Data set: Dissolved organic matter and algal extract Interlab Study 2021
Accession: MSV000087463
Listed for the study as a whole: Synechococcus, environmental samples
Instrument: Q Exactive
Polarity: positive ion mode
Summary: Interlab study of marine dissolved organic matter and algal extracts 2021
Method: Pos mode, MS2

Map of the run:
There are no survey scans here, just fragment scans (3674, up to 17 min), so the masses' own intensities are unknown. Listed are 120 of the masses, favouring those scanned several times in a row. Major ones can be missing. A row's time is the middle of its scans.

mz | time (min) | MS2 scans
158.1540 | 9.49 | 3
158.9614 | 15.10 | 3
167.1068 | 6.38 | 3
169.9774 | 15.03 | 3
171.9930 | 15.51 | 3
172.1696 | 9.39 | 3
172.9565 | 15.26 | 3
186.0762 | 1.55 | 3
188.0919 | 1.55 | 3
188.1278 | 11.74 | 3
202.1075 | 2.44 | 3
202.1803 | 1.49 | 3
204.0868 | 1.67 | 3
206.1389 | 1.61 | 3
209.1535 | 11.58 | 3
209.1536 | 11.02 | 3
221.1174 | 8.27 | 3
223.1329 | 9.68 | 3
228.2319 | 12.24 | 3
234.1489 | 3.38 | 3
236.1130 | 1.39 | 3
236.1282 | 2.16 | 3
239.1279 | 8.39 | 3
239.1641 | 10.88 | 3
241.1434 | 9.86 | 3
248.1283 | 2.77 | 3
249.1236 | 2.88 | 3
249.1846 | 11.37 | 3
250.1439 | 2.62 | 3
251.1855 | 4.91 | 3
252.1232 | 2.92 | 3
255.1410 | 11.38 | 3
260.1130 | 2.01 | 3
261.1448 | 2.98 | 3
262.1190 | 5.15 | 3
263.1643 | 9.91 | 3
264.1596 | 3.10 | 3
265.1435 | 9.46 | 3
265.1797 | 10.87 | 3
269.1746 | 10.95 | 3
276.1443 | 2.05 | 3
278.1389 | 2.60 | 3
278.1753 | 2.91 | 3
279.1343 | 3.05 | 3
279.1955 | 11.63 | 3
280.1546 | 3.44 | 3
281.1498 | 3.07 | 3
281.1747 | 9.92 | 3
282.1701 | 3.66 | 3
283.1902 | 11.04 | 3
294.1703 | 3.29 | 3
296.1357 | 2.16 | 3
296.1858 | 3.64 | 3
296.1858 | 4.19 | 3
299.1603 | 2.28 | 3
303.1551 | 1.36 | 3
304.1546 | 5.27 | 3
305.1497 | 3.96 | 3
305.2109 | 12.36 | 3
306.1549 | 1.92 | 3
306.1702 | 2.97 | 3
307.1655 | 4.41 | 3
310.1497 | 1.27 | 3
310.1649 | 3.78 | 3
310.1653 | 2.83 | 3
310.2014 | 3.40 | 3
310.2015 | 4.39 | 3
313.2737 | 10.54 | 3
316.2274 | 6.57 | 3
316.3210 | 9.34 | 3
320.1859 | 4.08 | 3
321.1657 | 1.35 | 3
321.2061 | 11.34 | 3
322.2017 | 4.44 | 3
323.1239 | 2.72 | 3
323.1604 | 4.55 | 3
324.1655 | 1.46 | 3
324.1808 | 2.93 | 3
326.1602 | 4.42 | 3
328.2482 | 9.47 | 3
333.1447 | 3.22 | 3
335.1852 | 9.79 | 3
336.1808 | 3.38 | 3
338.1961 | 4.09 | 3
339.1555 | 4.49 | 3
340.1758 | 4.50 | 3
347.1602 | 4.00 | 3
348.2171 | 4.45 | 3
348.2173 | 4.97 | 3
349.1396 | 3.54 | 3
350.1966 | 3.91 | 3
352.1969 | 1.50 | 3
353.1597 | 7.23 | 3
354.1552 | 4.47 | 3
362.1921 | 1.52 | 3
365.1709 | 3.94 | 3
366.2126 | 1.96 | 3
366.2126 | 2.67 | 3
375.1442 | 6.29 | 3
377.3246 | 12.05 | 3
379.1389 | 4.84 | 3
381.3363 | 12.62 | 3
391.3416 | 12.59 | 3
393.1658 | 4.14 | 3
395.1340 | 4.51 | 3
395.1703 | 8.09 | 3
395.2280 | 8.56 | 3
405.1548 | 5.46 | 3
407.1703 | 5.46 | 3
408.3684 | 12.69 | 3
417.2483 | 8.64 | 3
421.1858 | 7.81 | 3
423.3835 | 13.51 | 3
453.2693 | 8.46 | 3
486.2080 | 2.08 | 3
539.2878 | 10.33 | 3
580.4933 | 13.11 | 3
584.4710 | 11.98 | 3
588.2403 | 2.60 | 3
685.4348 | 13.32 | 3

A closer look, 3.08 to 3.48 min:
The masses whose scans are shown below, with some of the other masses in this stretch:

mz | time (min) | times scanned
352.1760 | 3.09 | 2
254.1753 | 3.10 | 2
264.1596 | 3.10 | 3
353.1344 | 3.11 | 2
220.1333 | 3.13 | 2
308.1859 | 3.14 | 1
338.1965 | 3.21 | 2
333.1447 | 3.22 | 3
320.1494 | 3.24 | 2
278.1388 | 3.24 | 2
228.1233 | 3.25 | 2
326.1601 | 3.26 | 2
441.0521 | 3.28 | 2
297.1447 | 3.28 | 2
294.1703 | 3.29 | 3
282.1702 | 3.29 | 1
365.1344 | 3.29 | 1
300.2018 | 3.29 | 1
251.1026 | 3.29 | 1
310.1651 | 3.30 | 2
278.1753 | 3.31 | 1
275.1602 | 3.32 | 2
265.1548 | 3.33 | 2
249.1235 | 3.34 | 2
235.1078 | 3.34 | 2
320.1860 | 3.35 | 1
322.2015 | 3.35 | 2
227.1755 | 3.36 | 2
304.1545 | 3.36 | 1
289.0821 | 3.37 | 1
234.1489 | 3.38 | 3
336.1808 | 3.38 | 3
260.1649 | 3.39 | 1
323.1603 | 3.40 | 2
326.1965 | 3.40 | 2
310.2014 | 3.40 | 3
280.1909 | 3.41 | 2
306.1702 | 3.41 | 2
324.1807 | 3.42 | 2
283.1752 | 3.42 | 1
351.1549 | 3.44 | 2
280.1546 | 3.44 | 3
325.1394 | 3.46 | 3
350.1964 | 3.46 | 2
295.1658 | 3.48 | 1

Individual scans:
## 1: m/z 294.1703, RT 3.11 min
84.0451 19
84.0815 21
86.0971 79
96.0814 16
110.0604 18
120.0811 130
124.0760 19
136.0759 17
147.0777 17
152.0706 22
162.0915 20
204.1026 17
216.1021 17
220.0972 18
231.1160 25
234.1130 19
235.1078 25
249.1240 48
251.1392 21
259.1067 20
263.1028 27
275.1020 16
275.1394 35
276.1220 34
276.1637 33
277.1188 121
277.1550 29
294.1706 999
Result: Composition C16H24NO4+; not identified further.
Fragment ions: 84.0451 C4H6NO+; 84.0815 C5H10N+; 86.0971 C5H12N+; 96.0814 C6H10N+ (C10H14O4 lost); 110.0604 C6H8NO+ (C10H16O3 lost); 120.0811 C8H10N+ (C8H14O4 lost); 124.0760 C7H10NO+ (C9H14O3 lost); 136.0759 C8H10NO+ (C8H14O3 lost); 152.0706 C8H10NO2+ (C8H14O2 lost); 162.0915 C10H12NO+ (C6H12O3 lost); 204.1026 C12H14NO2+ (C4H10O2 lost); 216.1021 C13H14NO2+; 220.0972 C12H14NO3+ (C4H10O lost); 234.1130 C13H16NO3+ (C3H8O lost); 294.1706 precursor

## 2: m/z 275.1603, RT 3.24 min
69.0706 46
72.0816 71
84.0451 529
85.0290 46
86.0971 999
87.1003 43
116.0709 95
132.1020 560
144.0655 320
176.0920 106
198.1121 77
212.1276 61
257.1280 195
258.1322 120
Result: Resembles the [M+H]+ spectrum of gamma-Glutamylleucine (CC(C)CC(NC(=O)CCC(N)C(=O)O)C(=O)O, m/z 261.1445); the precursor differs by +CH2. Formula C12H22N2O5, [M+H]+. Likely change: one more CH2 (methylated form or homolog). The scaffold is a hypothesis.
Fragment ions: 84.0451 C4H6NO+ (C8H17NO4 lost); 86.0971 C5H12N+ (C7H11NO5 lost); 116.0709 C5H10NO2+ (C7H13NO3 lost); 132.1020 C6H14NO2+ (C6H9NO3 lost); 144.0655 C6H10NO3+ (C6H13NO2 lost); 198.1121 C10H16NO3+ (C2H7NO2 lost)

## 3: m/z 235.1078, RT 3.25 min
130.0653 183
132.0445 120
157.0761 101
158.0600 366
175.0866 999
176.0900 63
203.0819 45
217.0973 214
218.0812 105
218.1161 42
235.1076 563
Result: Composition C12H15N2O3+; not identified further.
Fragment ions: 130.0653 C9H8N+ (C3H7NO3 lost); 132.0445 C8H6NO+ (C4H9NO2 lost); 157.0761 C10H9N2+ (C2H6O3 lost); 158.0600 C10H8NO+ (C2H7NO2 lost); 175.0866 C10H11N2O+ (C2H4O2 lost); 203.0819 C11H11N2O2+ (CH4O lost); 217.0973 C12H13N2O2+ (H2O lost); 218.0812 C12H12NO3+ (NH3 lost); 235.1076 precursor

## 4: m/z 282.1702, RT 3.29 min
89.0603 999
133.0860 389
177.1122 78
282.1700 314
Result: Composition C15H24NO4+; not identified further.

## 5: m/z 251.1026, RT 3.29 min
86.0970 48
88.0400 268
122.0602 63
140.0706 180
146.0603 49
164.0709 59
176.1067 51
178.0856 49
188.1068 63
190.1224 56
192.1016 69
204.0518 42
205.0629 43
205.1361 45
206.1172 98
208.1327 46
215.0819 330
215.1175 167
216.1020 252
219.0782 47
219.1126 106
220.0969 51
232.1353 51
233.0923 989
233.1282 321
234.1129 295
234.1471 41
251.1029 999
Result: Composition C12H15N2O4+; not identified further.
Fragment ions: 88.0400 C3H6NO2+ (C9H9NO2 lost); 122.0602 C7H8NO+ (C5H7NO3 lost); 140.0706 C7H10NO2+ (C5H5NO2 lost); 146.0603 C9H8NO+ (C3H7NO3 lost); 164.0709 C9H10NO2+ (C3H5NO2 lost); 176.1067 C11H14NO+ (CHNO3 lost); 192.1016 C11H14NO2+ (CHNO2 lost); 215.0819 C12H11N2O2+ (2 H2O lost); 233.0923 C12H13N2O3+ (H2O lost); 251.1029 precursor

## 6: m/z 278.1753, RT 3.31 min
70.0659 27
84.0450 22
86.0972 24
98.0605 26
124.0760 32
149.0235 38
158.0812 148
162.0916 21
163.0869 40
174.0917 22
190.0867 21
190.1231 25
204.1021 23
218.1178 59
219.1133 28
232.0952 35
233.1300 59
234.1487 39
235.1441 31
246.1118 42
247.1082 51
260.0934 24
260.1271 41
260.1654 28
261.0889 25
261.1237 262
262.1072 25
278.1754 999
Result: Ion formula probably C16H24NO3+.

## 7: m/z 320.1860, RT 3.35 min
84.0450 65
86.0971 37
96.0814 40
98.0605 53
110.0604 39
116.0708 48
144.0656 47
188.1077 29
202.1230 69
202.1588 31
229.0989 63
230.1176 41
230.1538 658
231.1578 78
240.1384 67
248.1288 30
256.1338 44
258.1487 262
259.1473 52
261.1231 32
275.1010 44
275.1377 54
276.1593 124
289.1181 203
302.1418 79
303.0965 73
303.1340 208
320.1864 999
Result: Ion formula probably C18H26NO4+.
Fragment ions: 84.0450 C4H6NO+; 86.0971 C5H12N+; 96.0814 C6H10N+; 98.0605 C5H8NO+; 110.0604 C6H8NO+; 116.0708 C5H10NO2+; 144.0656 C6H10NO3+ (C12H16O lost); 188.1077 C12H14NO+ (C6H12O3 lost); 202.1230 C13H16NO+ (C5H10O3 lost); 202.1588 C14H20N+ (C4H6O4 lost); 230.1176 C14H16NO2+ (C4H10O2 lost); 230.1538 C15H20NO+ (C3H6O3 lost); 240.1384 C16H18NO+; 248.1288 C14H18NO3+ (C4H8O lost); 256.1338 C16H18NO2+; 258.1487 C16H20NO2+ (C2H6O2 lost); 276.1593 C16H22NO3+ (C2H4O lost); 320.1864 precursor

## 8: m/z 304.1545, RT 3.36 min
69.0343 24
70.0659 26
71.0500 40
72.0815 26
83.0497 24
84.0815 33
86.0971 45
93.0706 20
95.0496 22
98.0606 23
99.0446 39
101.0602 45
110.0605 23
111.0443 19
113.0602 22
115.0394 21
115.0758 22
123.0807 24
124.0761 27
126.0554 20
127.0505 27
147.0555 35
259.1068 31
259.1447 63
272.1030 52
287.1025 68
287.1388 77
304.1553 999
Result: C17H22NO4+; most likely C17H21NO4 as [M+H]+. No structure assigned. A better scan would help confirm this.
Fragment ions: 69.0343 C4H5O+; 70.0659 C4H8N+; 71.0500 C4H7O+; 72.0815 C4H10N+; 83.0497 C5H7O+; 84.0815 C5H10N+; 86.0971 C5H12N+; 93.0706 C7H9+; 95.0496 C6H7O+; 98.0606 C5H8NO+; 99.0446 C5H7O2+; 101.0602 C5H9O2+; 110.0605 C6H8NO+ (C11H14O3 lost); 111.0443 C6H7O2+ (C11H15NO2 lost); 113.0602 C6H9O2+ (C11H13NO2 lost); 115.0394 C5H7O3+ (C12H15NO lost); 115.0758 C6H11O2+ (C11H11NO2 lost); 124.0761 C7H10NO+ (C10H12O3 lost); 126.0554 C6H8NO2+ (C11H14O2 lost); 304.1553 precursor

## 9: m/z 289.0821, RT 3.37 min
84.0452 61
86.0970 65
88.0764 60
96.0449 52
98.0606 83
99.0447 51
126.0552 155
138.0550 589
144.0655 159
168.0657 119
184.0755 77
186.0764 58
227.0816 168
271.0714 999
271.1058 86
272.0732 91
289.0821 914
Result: Composition C14H13N2O5+; not identified further.
Fragment ions: 84.0452 C4H6NO+; 96.0449 C5H6NO+ (C9H7NO4 lost); 98.0606 C5H8NO+ (C9H5NO4 lost); 99.0447 C5H7O2+ (C9H6N2O3 lost); 126.0552 C6H8NO2+ (C8H5NO3 lost); 138.0550 C7H8NO2+ (C7H5NO3 lost); 168.0657 C8H10NO3+ (C6H3NO2 lost); 184.0755 C12H10NO+ (C2H3NO4 lost); 227.0816 C13H11N2O2+ (CH2O3 lost); 271.0714 C14H11N2O4+ (H2O lost); 289.0821 precursor

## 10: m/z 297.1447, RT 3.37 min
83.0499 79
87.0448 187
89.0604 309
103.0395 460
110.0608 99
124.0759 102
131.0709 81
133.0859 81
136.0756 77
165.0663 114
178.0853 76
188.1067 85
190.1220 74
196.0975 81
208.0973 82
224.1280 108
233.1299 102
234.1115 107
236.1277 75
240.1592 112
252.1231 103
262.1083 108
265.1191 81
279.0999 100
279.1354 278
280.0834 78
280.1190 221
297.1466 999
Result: C14H21N2O5+; most likely C14H17NO5 as [M+NH4]+. No structure assigned.
Fragment ions: 83.0499 C5H7O+; 87.0448 C4H7O2+; 89.0604 C4H9O2+; 103.0395 C4H7O3+ (C10H14N2O2 lost); 110.0608 C6H8NO+ (C8H13NO4 lost); 124.0759 C7H10NO+ (C7H11NO4 lost); 131.0709 C6H11O3+ (C8H10N2O2 lost); 136.0756 C8H10NO+ (C6H11NO4 lost); 165.0663 C8H9N2O2+ (C6H12O3 lost); 188.1067 C12H14NO+ (C2H7NO4 lost); 196.0975 C10H14NO3+ (C4H7NO2 lost); 208.0973 C11H14NO3+ (C3H7NO2 lost); 224.1280 C12H18NO3+ (C2H3NO2 lost); 233.1299 C13H17N2O2+ (CH2O2 + H2O lost); 252.1231 C13H18NO4+ (CH3NO lost); 262.1083 C14H16NO4+ (H2O + NH3 lost); 265.1191 C13H17N2O4+ (CH4O lost); 279.1354 C14H19N2O4+ (H2O lost); 280.1190 C14H18NO5+ (NH3 lost); 297.1466 precursor

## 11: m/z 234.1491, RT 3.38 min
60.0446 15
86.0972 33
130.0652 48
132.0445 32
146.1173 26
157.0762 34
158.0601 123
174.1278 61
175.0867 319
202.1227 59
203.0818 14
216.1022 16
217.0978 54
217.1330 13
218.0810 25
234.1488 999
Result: Ion formula probably C14H20NO2+.

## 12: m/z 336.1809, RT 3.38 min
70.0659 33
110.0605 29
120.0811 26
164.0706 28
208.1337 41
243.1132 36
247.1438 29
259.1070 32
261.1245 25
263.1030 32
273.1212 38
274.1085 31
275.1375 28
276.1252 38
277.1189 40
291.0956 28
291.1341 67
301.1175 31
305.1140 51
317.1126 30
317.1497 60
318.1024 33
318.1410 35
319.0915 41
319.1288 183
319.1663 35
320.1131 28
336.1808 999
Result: Ion formula probably C18H26NO5+. The call may need more than this one scan.

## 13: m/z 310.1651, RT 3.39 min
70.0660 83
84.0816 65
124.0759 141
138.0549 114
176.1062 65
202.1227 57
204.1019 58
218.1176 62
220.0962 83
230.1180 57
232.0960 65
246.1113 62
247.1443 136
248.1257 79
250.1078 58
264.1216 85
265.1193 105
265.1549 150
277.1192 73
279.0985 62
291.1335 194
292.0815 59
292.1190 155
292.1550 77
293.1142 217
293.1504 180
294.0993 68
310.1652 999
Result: Likely metal adduct ion.

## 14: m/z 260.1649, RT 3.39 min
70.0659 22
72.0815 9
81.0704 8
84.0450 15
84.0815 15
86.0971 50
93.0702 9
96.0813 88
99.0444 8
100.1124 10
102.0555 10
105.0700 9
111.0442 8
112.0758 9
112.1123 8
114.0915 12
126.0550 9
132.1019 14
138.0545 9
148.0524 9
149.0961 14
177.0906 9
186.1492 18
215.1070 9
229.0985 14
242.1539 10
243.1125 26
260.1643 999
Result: Composition C16H22NO2+; not identified further.
Fragment ions: 70.0659 C4H8N+ (C12H14O2 lost); 72.0815 C4H10N+ (C12H12O2 lost); 81.0704 C6H9+ (C10H13NO2 lost); 84.0450 C4H6NO+ (C12H16O lost); 84.0815 C5H10N+ (C11H12O2 lost); 86.0971 C5H12N+ (C11H10O2 lost); 93.0702 C7H9+ (C9H13NO2 lost); 96.0813 C6H10N+ (C10H12O2 lost); 99.0444 C5H7O2+ (C11H15N lost); 100.1124 C6H14N+ (C10H8O2 lost); 102.0555 C4H8NO2+ (C12H14 lost); 105.0700 C8H9+ (C8H13NO2 lost); 111.0442 C6H7O2+ (C10H15N lost); 112.0758 C6H10NO+ (C10H12O lost); 112.1123 C7H14N+ (C9H8O2 lost); 114.0915 C6H12NO+ (C10H10O lost); 126.0550 C6H8NO2+ (C10H14 lost); 132.1019 C6H14NO2+ (C10H8 lost); 138.0545 C7H8NO2+ (C9H14 lost); 149.0961 C10H13O+ (C6H9NO lost); 177.0906 C11H13O2+ (C5H9N lost); 215.1070 C14H15O2+ (C2H7N lost); 242.1539 C16H20NO+ (H2O lost); 260.1643 precursor

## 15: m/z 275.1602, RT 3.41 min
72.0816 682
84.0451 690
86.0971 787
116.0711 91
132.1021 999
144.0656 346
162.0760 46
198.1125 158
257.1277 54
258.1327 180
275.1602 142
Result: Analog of gamma-Glutamylleucine (CC(C)CC(NC(=O)CCC(N)C(=O)O)C(=O)O); mass difference +14.0157, +CH2. Ion C12H23N2O5+, neutral C12H22N2O5. Most simply one more CH2 (methylated form or homolog), position undetermined. The link is tentative.
Fragment ions: 84.0451 C4H6NO+ (C8H17NO4 lost); 86.0971 C5H12N+ (C7H11NO5 lost); 116.0711 C5H10NO2+ (C7H13NO3 lost); 132.1021 C6H14NO2+ (C6H9NO3 lost); 144.0656 C6H10NO3+ (C6H13NO2 lost); 198.1125 C10H16NO3+ (C2H7NO2 lost); 275.1602 precursor

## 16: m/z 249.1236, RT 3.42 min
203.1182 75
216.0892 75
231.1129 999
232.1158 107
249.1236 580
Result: Composition C13H17N2O3+; not identified further.
Fragment ions: 203.1182 C12H15N2O+ (CH2O2 lost); 231.1129 C13H15N2O2+ (H2O lost); 249.1236 precursor

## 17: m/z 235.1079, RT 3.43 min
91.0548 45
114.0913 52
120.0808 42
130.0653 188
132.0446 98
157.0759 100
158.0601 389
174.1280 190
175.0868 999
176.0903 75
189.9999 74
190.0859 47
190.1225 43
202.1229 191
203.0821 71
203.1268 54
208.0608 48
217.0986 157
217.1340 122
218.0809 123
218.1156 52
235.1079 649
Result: C12H15N2O3+; most likely C12H14N2O3 as [M+H]+. No structure assigned.
Fragment ions: 91.0548 C7H7+ (C5H8N2O3 lost); 114.0913 C6H12NO+ (C6H3NO2 lost); 120.0808 C8H10N+ (C4H5NO3 lost); 130.0653 C9H8N+ (C3H7NO3 lost); 132.0446 C8H6NO+ (C4H9NO2 lost); 157.0759 C10H9N2+ (C2H6O3 lost); 158.0601 C10H8NO+ (C2H7NO2 lost); 175.0868 C10H11N2O+ (C2H4O2 lost); 190.0859 C11H12NO2+ (CH3NO lost); 203.0821 C11H11N2O2+ (CH4O lost); 217.0986 C12H13N2O2+ (H2O lost); 218.0809 C12H12NO3+ (NH3 lost); 235.1079 precursor
Structure candidates for C12H14N2O3 [M+H]+, most likely first: 0.15 COC(=O)C(N)CC1C(=O)Nc2ccccc21 (in silico); 0.05 COC(=O)CC1c2ccccc2NC(=O)C1N; 0.05 COC(=O)C1CC2c3ccccc3NOC2N1; 0.05 COC(=O)C1CC2(O)c3ccccc3NC2N1; 0.70 not listed

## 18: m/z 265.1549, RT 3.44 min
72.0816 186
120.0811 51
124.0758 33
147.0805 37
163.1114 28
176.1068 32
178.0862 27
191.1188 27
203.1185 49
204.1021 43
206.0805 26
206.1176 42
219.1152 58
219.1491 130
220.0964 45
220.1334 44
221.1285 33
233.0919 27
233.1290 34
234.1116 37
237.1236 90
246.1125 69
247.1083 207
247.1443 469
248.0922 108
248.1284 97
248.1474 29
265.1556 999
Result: Composition C14H21N2O3+; not identified further.
Fragment ions: 72.0816 C4H10N+ (C10H11NO3 lost); 120.0811 C8H10N+ (C6H11NO3 lost); 124.0758 C7H10NO+ (C7H11NO2 lost); 147.0805 C10H11O+ (C4H10N2O2 lost); 163.1114 C11H15O+ (C3H6N2O2 lost); 176.1068 C11H14NO+ (C3H7NO2 lost); 178.0862 C10H12NO2+ (C4H9NO lost); 191.1188 C11H15N2O+ (C3H6O2 lost); 203.1185 C12H15N2O+ (C2H6O2 lost); 204.1021 C12H14NO2+ (C2H7NO lost); 206.1176 C12H16NO2+ (C2H5NO lost); 219.1491 C13H19N2O+ (CH2O2 lost); 220.1334 C13H18NO2+ (CH3NO lost); 221.1285 C12H17N2O2+ (C2H4O lost); 233.1290 C13H17N2O2+ (CH4O lost); 237.1236 C12H17N2O3+ (C2H4 lost); 247.1443 C14H19N2O2+ (H2O lost); 248.1284 C14H18NO3+ (NH3 lost); 265.1556 precursor
Structure candidates for C14H20N2O3 [M+H]+, most likely first: 0.05 CC(C)C(NC(=O)CNCc1ccccc1)C(=O)O; 0.04 Phenylalanylvaline, CC(C)C(NC(=O)C(N)Cc1ccccc1)C(=O)O; 0.04 Valylphenylalanine, CC(C)C(N)C(=O)NC(Cc1ccccc1)C(=O)O; 0.87 not listed

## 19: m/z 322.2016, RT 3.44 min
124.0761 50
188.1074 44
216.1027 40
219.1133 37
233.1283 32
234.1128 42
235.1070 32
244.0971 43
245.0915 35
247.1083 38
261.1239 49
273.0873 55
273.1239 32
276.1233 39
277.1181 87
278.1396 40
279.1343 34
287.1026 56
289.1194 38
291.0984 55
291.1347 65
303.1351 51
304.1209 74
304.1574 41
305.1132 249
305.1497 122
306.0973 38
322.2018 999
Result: Ion formula probably C18H28NO4+.

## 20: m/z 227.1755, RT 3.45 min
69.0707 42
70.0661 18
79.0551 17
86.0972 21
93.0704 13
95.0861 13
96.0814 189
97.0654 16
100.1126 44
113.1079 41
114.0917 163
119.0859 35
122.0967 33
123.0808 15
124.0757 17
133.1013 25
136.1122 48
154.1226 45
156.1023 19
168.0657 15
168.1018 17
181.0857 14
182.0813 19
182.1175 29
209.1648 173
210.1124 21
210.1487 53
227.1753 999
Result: Composition C12H23N2O2+; not identified further.
Fragment ions: 69.0707 C5H9+ (C7H14N2O2 lost); 70.0661 C4H8N+ (C8H15NO2 lost); 79.0551 C6H7+ (C6H16N2O2 lost); 86.0972 C5H12N+ (C7H11NO2 lost); 93.0704 C7H9+ (C5H14N2O2 lost); 95.0861 C7H11+ (C5H12N2O2 lost); 96.0814 C6H10N+ (C6H13NO2 lost); 97.0654 C6H9O+ (C6H14N2O lost); 100.1126 C6H14N+ (C6H9NO2 lost); 113.1079 C6H13N2+ (C6H10O2 lost); 114.0917 C6H12NO+ (C6H11NO lost); 119.0859 C9H11+; 122.0967 C8H12N+ (C4H11NO2 lost); 124.0757 C7H10NO+ (C5H13NO lost); 136.1122 C9H14N+ (C3H9NO2 lost); 154.1226 C9H16NO+ (C3H7NO lost); 156.1023 C8H14NO2+ (C4H9N lost); 168.1018 C9H14NO2+ (C3H9N lost); 182.1175 C10H16NO2+ (C2H7N lost); 209.1648 C12H21N2O+ (H2O lost); 210.1487 C12H20NO2+ (NH3 lost); 227.1753 precursor

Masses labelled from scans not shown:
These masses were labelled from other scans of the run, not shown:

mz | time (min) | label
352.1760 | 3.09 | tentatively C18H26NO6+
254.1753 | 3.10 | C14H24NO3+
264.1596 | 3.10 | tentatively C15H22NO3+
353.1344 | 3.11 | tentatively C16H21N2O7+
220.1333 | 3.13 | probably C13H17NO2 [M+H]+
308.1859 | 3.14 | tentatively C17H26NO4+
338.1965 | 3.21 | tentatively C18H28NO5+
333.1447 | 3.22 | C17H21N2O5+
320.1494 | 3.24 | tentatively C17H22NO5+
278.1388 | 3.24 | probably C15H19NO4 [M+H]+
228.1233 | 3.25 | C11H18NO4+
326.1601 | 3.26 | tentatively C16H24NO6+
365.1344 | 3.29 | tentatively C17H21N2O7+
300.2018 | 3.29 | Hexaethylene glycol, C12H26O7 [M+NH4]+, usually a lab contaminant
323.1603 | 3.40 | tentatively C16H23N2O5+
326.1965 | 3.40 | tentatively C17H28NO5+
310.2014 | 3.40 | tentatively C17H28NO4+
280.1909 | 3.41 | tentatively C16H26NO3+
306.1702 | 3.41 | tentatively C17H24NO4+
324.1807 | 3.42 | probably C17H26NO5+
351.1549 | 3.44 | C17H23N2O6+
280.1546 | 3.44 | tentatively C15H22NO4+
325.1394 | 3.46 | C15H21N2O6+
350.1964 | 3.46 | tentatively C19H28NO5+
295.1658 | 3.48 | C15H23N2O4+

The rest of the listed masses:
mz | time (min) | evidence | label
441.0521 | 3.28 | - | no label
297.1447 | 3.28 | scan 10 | probably C14H17NO5 [M+NH4]+
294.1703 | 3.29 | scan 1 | C16H24NO4+
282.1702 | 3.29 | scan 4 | C15H24NO4+
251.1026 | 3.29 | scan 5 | C12H15N2O4+
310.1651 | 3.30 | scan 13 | probably a metal adduct ion
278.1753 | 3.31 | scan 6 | tentatively C16H24NO3+
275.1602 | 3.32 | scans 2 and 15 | probably C12H22N2O5 [M+H]+
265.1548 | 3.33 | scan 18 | C14H21N2O3+
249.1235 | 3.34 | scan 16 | C13H17N2O3+
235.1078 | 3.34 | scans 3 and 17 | probably C12H14N2O3 [M+H]+
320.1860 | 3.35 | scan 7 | tentatively C18H26NO4+
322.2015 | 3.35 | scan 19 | tentatively C18H28NO4+
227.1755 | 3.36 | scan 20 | C12H23N2O2+
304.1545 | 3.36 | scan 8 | probably C17H21NO4 [M+H]+
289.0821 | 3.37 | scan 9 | C14H13N2O5+
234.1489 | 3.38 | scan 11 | tentatively C14H20NO2+
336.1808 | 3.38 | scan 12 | tentatively C18H26NO5+
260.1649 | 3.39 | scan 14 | C16H22NO2+
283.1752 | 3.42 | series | probably a PEG-type polymer or detergent, one of a series 44.026 Da apart in neutral mass